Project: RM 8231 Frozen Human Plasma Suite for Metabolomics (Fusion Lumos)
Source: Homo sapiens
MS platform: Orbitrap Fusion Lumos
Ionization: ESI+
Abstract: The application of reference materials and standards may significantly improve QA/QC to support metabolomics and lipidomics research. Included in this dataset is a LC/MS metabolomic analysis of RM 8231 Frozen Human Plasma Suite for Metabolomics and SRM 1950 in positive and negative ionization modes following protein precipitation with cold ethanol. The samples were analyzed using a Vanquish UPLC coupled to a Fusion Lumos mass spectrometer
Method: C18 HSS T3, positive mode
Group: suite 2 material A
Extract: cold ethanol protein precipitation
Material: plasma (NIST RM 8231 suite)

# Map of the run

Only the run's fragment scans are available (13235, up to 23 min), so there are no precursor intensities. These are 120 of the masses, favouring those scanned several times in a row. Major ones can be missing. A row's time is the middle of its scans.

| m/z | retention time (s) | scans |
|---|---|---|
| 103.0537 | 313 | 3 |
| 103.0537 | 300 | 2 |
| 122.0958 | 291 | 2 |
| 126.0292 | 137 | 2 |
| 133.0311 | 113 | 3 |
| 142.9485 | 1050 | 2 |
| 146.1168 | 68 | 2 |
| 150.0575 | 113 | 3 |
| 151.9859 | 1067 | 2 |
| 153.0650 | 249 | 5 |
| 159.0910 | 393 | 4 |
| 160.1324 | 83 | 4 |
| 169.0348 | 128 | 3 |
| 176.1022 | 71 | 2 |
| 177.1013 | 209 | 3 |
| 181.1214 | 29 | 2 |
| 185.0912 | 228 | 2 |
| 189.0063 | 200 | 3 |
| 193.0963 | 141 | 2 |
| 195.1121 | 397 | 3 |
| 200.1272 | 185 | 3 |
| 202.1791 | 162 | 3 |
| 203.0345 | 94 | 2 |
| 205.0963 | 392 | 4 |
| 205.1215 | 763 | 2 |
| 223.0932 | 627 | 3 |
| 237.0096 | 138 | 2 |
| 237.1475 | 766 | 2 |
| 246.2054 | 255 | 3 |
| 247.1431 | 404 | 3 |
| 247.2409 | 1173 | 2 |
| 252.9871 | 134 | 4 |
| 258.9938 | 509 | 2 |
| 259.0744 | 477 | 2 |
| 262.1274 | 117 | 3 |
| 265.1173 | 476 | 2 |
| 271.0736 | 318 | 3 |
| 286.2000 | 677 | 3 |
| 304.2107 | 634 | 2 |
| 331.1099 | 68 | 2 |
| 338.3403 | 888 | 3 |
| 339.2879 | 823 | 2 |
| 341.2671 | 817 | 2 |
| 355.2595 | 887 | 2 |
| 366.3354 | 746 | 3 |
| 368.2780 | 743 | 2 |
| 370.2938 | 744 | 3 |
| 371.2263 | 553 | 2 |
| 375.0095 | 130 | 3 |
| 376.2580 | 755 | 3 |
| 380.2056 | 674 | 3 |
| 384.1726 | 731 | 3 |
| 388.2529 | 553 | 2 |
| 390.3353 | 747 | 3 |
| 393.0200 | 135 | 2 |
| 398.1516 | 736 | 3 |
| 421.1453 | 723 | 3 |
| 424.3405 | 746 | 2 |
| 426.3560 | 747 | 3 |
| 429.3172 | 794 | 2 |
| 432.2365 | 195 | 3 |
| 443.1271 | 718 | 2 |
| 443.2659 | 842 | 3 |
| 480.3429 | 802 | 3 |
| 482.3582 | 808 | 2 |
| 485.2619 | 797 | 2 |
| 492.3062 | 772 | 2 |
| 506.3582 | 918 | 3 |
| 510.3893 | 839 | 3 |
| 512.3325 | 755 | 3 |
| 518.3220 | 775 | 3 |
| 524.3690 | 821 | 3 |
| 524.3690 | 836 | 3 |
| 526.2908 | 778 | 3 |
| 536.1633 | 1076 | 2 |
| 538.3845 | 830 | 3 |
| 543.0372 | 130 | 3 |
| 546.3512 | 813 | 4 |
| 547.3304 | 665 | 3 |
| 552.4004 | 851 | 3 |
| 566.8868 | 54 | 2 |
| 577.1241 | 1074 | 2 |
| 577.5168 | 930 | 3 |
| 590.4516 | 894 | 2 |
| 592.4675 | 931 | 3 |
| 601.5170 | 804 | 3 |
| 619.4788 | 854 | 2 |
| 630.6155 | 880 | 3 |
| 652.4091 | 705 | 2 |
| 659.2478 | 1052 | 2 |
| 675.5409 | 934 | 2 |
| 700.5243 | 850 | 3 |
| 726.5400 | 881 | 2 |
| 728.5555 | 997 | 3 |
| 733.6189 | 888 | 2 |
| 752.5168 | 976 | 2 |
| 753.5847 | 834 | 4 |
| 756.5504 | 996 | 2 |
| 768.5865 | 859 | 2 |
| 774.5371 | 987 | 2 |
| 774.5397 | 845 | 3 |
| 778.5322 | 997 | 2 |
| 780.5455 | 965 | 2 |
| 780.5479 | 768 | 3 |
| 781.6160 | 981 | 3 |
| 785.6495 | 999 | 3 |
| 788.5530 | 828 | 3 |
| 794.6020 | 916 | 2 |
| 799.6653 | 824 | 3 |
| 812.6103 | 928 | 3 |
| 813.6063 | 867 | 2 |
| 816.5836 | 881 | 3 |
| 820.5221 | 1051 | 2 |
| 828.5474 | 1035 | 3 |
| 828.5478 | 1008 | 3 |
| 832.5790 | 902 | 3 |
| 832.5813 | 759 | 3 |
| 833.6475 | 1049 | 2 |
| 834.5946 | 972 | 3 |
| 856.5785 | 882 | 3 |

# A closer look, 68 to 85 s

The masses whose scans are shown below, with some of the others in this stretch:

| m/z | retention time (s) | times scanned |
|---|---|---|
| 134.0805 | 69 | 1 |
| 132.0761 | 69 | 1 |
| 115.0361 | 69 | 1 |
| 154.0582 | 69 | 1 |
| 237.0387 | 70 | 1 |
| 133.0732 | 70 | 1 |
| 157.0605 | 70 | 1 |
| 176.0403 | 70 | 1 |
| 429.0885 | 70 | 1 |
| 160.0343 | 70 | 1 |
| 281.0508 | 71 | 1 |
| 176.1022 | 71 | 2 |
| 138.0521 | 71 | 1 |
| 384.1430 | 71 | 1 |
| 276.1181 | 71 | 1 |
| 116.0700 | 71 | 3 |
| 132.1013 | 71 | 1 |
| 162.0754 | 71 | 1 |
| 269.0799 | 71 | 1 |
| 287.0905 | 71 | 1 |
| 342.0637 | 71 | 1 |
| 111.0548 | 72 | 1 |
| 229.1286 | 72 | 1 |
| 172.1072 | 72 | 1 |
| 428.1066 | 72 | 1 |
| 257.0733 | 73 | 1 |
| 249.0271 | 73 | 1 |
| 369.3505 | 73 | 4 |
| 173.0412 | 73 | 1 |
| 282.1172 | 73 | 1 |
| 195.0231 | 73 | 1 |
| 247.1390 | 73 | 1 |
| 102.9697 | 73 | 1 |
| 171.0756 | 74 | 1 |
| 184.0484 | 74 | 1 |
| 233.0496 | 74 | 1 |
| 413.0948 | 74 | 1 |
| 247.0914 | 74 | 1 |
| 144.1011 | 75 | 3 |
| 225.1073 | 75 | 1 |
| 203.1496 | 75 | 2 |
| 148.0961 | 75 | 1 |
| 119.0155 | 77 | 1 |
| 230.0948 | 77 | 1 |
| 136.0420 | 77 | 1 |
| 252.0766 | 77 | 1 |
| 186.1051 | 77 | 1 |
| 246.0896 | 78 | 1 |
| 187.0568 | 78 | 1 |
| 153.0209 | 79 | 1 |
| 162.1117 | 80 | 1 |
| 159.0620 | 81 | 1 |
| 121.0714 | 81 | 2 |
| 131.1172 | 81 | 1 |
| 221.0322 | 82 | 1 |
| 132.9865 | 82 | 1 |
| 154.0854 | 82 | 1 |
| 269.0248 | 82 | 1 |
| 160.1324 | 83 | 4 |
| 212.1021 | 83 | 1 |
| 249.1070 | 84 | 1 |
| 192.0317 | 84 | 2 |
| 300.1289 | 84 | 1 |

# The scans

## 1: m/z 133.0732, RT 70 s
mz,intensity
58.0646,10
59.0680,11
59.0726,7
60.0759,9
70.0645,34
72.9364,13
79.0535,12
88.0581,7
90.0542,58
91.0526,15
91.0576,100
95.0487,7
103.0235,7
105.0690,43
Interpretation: Low-mass fragments fit 105.0690 C8H9+, 90.0542 C3H8NO2+, 79.0535 C6H7+, 70.0645 C4H8N+, 58.0646 C3H8N+. Possible markers: 70.0645 (proline immonium).

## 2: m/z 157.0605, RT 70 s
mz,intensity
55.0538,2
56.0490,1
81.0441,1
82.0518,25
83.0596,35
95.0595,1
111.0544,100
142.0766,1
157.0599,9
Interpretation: Composition C6H9N2O3+; not identified further.

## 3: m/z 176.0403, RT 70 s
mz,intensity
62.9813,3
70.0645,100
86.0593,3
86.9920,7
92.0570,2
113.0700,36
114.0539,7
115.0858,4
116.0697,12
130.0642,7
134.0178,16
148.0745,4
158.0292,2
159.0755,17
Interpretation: Low-mass fragments fit 130.0642 C9H8N+.

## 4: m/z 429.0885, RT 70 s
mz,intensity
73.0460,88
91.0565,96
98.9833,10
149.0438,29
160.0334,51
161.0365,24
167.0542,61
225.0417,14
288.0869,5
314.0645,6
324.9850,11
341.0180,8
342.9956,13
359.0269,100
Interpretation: Likely siloxane background ion.

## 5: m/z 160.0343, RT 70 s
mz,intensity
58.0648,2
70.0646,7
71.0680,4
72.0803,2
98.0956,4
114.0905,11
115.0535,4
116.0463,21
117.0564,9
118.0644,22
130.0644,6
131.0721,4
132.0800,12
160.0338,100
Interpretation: Low-mass fragments fit 115.0535 C9H7+.

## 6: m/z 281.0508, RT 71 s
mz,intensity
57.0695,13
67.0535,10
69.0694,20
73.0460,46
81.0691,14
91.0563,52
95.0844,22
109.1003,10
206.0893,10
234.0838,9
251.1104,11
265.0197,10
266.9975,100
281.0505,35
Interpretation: Likely siloxane background ion.

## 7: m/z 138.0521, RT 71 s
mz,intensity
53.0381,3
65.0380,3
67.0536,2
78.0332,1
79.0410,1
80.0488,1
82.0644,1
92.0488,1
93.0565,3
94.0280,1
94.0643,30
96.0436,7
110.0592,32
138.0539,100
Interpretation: Low-mass fragments fit 110.0592 C6H8NO+, 96.0436 C5H6NO+, 67.0536 C5H7+, 53.0381 C4H5+.

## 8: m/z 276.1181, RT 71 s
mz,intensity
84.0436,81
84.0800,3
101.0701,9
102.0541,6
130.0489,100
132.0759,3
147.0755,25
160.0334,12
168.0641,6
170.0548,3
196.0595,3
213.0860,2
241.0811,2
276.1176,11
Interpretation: Composition C10H18N3O6+; not identified further. Likely class: Carboxylic acids and derivatives.

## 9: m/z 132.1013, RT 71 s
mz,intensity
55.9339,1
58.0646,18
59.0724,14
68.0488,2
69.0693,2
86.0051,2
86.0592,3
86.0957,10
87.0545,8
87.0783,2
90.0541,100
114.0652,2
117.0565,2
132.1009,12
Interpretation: Ion C6H14NO2+, likely [M+H]+ of C6H13NO2; structure open.

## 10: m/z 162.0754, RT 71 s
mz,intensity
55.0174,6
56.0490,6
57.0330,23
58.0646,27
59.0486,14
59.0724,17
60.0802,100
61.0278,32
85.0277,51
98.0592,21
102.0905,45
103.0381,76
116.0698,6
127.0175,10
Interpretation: Composition C6H12NO4+; not identified further.

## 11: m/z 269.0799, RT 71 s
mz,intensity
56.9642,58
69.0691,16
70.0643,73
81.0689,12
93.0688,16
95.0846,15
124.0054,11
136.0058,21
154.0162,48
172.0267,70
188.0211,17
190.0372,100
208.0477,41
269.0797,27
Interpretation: Probably not a sample metabolite as such: calcium adduct ion, CaC10H17N2O4+.

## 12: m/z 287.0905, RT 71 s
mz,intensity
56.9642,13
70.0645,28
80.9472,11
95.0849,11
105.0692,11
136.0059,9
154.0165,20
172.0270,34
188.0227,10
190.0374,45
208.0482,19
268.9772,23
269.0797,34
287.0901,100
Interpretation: Precursor loses H2O to 269.0797. Low-mass fragments fit 105.0692 C8H9+, 70.0645 C4H8N+. Possible markers: 70.0645 (proline immonium).

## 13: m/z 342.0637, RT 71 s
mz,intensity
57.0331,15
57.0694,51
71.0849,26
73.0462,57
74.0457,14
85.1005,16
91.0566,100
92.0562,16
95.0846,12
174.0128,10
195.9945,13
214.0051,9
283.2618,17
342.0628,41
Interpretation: Low-mass fragments fit 95.0846 C7H11+, 85.1005 C6H13+, 71.0849 C5H11+, 57.0694 C4H9+, 57.0331 C3H5O+.

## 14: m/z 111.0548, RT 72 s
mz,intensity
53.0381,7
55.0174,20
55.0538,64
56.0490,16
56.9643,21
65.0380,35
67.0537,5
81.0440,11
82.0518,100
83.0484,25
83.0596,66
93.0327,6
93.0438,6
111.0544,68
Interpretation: Composition C5H7N2O+; not identified further. Likely class: Azoles. May be an in-source fragment.

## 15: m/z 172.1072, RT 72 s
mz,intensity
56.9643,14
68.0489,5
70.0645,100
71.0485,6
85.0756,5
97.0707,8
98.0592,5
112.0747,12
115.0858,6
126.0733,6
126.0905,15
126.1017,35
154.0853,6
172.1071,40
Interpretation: Composition C7H14N3O2+; not identified further.

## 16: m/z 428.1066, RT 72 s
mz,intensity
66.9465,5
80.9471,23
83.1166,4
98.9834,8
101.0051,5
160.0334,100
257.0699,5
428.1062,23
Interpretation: Ranked ion formulas (unconfirmed): C23H23ClNO3S+, score 0.23.

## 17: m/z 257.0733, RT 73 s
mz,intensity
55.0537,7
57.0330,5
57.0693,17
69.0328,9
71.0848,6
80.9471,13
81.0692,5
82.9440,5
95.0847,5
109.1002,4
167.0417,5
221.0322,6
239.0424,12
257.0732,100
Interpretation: Best ion formula, uncertain: C8H14N2NaO6+. May be an in-source fragment.

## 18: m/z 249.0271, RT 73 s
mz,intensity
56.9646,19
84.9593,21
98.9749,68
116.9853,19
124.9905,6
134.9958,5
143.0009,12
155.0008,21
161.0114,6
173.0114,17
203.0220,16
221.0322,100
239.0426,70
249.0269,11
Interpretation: Probably not a sample metabolite as such: calcium adduct ion, CaC7H13O7+.

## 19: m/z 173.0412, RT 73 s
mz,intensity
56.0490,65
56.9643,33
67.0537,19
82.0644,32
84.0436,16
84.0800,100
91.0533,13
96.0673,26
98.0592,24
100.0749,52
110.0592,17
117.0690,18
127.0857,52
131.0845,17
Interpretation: Not annotated.

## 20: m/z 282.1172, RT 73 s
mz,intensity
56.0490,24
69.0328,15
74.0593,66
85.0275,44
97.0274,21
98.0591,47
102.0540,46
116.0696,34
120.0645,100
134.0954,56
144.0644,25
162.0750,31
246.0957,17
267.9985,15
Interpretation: Composition C10H20NO8+; not identified further.

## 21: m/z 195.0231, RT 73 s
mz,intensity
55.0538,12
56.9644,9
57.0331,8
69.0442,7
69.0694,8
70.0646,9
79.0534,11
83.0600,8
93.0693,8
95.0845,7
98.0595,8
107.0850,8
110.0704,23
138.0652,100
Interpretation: Low-mass fragments fit 79.0534 C6H7+, 69.0442 C3H5N2+.

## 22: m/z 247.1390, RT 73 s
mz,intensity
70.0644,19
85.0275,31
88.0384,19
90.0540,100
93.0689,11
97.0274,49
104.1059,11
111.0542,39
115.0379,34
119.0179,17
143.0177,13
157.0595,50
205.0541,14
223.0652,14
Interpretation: Best ion formula, uncertain: C9H19N4O4+. This ion alone may not settle the call.

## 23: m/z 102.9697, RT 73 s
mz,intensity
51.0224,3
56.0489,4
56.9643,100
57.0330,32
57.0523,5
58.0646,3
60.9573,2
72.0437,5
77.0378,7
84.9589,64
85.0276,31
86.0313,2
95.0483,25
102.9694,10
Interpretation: Probably not a sample metabolite as such: calcium adduct ion, CaCH3O3+.

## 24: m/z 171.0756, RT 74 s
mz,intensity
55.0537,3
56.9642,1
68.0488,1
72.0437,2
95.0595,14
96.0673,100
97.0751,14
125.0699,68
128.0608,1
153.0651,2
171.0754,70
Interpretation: Tentatively 1-methyl-5-imidazolelactic acid, Cn1cncc1CC(O)C(=O)O (C7H10N2O3, [M+H]+). Likely class: Azoles.
Candidates for C7H10N2O3 [M+H]+, with the chance of each:
- 1-methyl-5-imidazolelactic acid, Cn1cncc1CC(O)C(=O)O (0.64)
- 2-hydroxy-3-(1-methylimidazol-4-yl)propanoic acid, Cn1cnc(CC(O)C(=O)O)c1 (0.07)
- not listed (0.29)

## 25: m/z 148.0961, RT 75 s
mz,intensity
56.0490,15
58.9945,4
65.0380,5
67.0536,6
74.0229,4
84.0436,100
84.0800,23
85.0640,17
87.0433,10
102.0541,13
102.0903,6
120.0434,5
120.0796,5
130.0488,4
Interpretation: Composition C6H14NO3+; not identified further. Likely class: Carboxylic acids and derivatives.

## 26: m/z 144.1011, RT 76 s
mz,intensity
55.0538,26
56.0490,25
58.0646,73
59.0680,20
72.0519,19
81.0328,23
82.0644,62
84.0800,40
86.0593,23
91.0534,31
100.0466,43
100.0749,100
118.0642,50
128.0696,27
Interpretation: Composition C7H14NO2+; not identified further. This scan alone may not settle the call.

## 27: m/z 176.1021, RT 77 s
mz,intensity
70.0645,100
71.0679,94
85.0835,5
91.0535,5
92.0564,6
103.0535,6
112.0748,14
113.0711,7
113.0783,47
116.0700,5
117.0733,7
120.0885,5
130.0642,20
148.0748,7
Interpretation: Composition C6H14N3O3+; not identified further.

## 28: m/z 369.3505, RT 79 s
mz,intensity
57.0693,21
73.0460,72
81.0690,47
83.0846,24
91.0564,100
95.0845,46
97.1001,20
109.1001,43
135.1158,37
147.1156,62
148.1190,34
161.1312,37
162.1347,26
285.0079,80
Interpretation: Composition C27H45+; not identified further. Likely class: Steroids and steroid derivatives. This scan alone may not settle the call.
Candidates, with the chance of each:
- Cholestan-3-One, CC(C)CCCC(C)C1CCC2C3CCC4CC(=O)CCC4(C)C3CCC12C as [M+H-H2O]+ (0.16)
- 5-beta-cholestan-3-beta,6-beta-diol, CC(C)CCCC(C)C1CCC2C3CC(O)C4CC(O)CCC4(C)C3CCC12C as [M+H-2H2O]+ (0.06)
- 5beta-cholestane-3alpha,7alpha-diol, CC(C)CCCC(C)C1CCC2C3C(O)CC4CC(O)CCC4(C)C3CCC12C as [M+H-2H2O]+ (0.06)
- 5alpha-Hydroxycholesterol, CC(C)CCCC(C)C1CCC2C3CCC4(O)CC(O)CCC4(C)C3CCC12C as [M+H-2H2O]+ (0.05)
- CC(C)CCCC(C)C1CCC2C3CCC4CC(O)CC(O)C4(C)C3CCC12C as [M+H-2H2O]+ (0.05)
- not listed (0.62)

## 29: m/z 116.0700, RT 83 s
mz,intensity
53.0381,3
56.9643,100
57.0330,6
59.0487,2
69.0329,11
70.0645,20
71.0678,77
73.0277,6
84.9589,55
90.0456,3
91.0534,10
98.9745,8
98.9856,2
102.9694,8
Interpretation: Composition C5H10NO2+; not identified further. This scan alone may not settle the call. Much of the strong signal is not assigned to this ion.

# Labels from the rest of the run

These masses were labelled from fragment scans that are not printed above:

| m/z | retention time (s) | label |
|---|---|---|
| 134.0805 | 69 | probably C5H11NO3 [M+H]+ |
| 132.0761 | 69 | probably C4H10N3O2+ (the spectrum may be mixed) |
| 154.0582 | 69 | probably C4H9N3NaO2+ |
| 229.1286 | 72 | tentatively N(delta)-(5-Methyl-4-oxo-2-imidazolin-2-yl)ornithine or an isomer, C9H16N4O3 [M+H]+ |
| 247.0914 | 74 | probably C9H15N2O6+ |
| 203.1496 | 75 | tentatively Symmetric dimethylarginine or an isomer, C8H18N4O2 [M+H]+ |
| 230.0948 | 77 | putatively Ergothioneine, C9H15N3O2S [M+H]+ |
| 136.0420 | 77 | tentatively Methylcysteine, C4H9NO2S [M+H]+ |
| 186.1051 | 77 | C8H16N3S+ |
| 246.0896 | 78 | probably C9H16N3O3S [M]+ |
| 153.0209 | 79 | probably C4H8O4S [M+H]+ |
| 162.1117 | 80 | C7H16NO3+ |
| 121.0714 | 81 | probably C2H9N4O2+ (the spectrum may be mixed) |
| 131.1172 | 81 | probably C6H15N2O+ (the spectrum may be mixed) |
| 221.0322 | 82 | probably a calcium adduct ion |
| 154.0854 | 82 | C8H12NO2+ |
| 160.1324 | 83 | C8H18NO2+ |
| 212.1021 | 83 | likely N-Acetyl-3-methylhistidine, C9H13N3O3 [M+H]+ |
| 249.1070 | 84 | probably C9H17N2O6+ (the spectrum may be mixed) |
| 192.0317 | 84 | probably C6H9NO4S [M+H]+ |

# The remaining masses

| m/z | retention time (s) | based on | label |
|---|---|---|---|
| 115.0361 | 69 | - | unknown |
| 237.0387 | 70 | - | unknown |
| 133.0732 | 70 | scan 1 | unknown |
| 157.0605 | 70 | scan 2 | C6H9N2O3+ |
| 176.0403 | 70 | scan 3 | unknown |
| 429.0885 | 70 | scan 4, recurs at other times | probably a siloxane background ion (perhaps background, or a peak's tail) |
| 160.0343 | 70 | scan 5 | unknown |
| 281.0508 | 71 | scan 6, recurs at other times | probably a siloxane background ion (perhaps background, or a peak's tail) |
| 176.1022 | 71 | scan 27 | probably C6H14N3O3+ |
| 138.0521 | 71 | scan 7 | unknown |
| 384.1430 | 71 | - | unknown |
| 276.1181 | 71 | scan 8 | C10H18N3O6+ |
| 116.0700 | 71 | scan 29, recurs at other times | probably C5H10NO2+ (the spectrum may be mixed) (perhaps background, or a peak's tail) |
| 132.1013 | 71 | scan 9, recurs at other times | probably C6H13NO2 [M+H]+ (perhaps background, or a peak's tail) |
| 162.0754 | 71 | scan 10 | C6H12NO4+ |
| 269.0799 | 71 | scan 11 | probably a calcium adduct ion |
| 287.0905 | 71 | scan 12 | unknown |
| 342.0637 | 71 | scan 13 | unknown |
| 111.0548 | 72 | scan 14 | C5H7N2O+ |
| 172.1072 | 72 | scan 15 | C7H14N3O2+ |
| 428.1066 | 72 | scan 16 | unknown |
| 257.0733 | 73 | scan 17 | tentatively C8H14N2NaO6+ |
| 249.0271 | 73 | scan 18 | probably a calcium adduct ion |
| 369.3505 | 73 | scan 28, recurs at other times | probably C27H45+ (perhaps background, or a peak's tail) |
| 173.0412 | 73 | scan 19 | unknown |
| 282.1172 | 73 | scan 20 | C10H20NO8+ |
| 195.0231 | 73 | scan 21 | unknown |
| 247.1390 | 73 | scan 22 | tentatively C9H19N4O4+ |
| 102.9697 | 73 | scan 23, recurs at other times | probably a calcium adduct ion (perhaps background, or a peak's tail) |
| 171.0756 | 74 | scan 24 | tentatively 1-methyl-5-imidazolelactic acid, C7H10N2O3 [M+H]+ |
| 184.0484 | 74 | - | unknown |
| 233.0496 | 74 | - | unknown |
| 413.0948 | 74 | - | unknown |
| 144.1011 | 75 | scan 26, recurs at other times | probably C7H14NO2+ (perhaps background, or a peak's tail) |
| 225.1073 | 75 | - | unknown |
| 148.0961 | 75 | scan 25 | C6H14NO3+ |
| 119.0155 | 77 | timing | probably [M+H-NH3]+ of the molecule that gives 136.0420 (tentatively Methylcysteine) |
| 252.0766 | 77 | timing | probably [M+Na]+ of the molecule that gives 230.0948 (putatively Ergothioneine) |
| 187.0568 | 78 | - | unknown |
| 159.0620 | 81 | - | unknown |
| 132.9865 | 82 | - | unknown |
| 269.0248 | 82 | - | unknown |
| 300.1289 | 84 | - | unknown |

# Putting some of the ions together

- At 77 s, 2 masses probably come from one molecule, putatively Ergothioneine (C9H15N3O2S): 230.0948 [M+H]+ and 252.0766 [M+Na]+.
- At 77 s, 2 masses probably come from one molecule, tentatively Methylcysteine (C4H9NO2S): 136.0420 [M+H]+ and 119.0155 [M+H-NH3]+.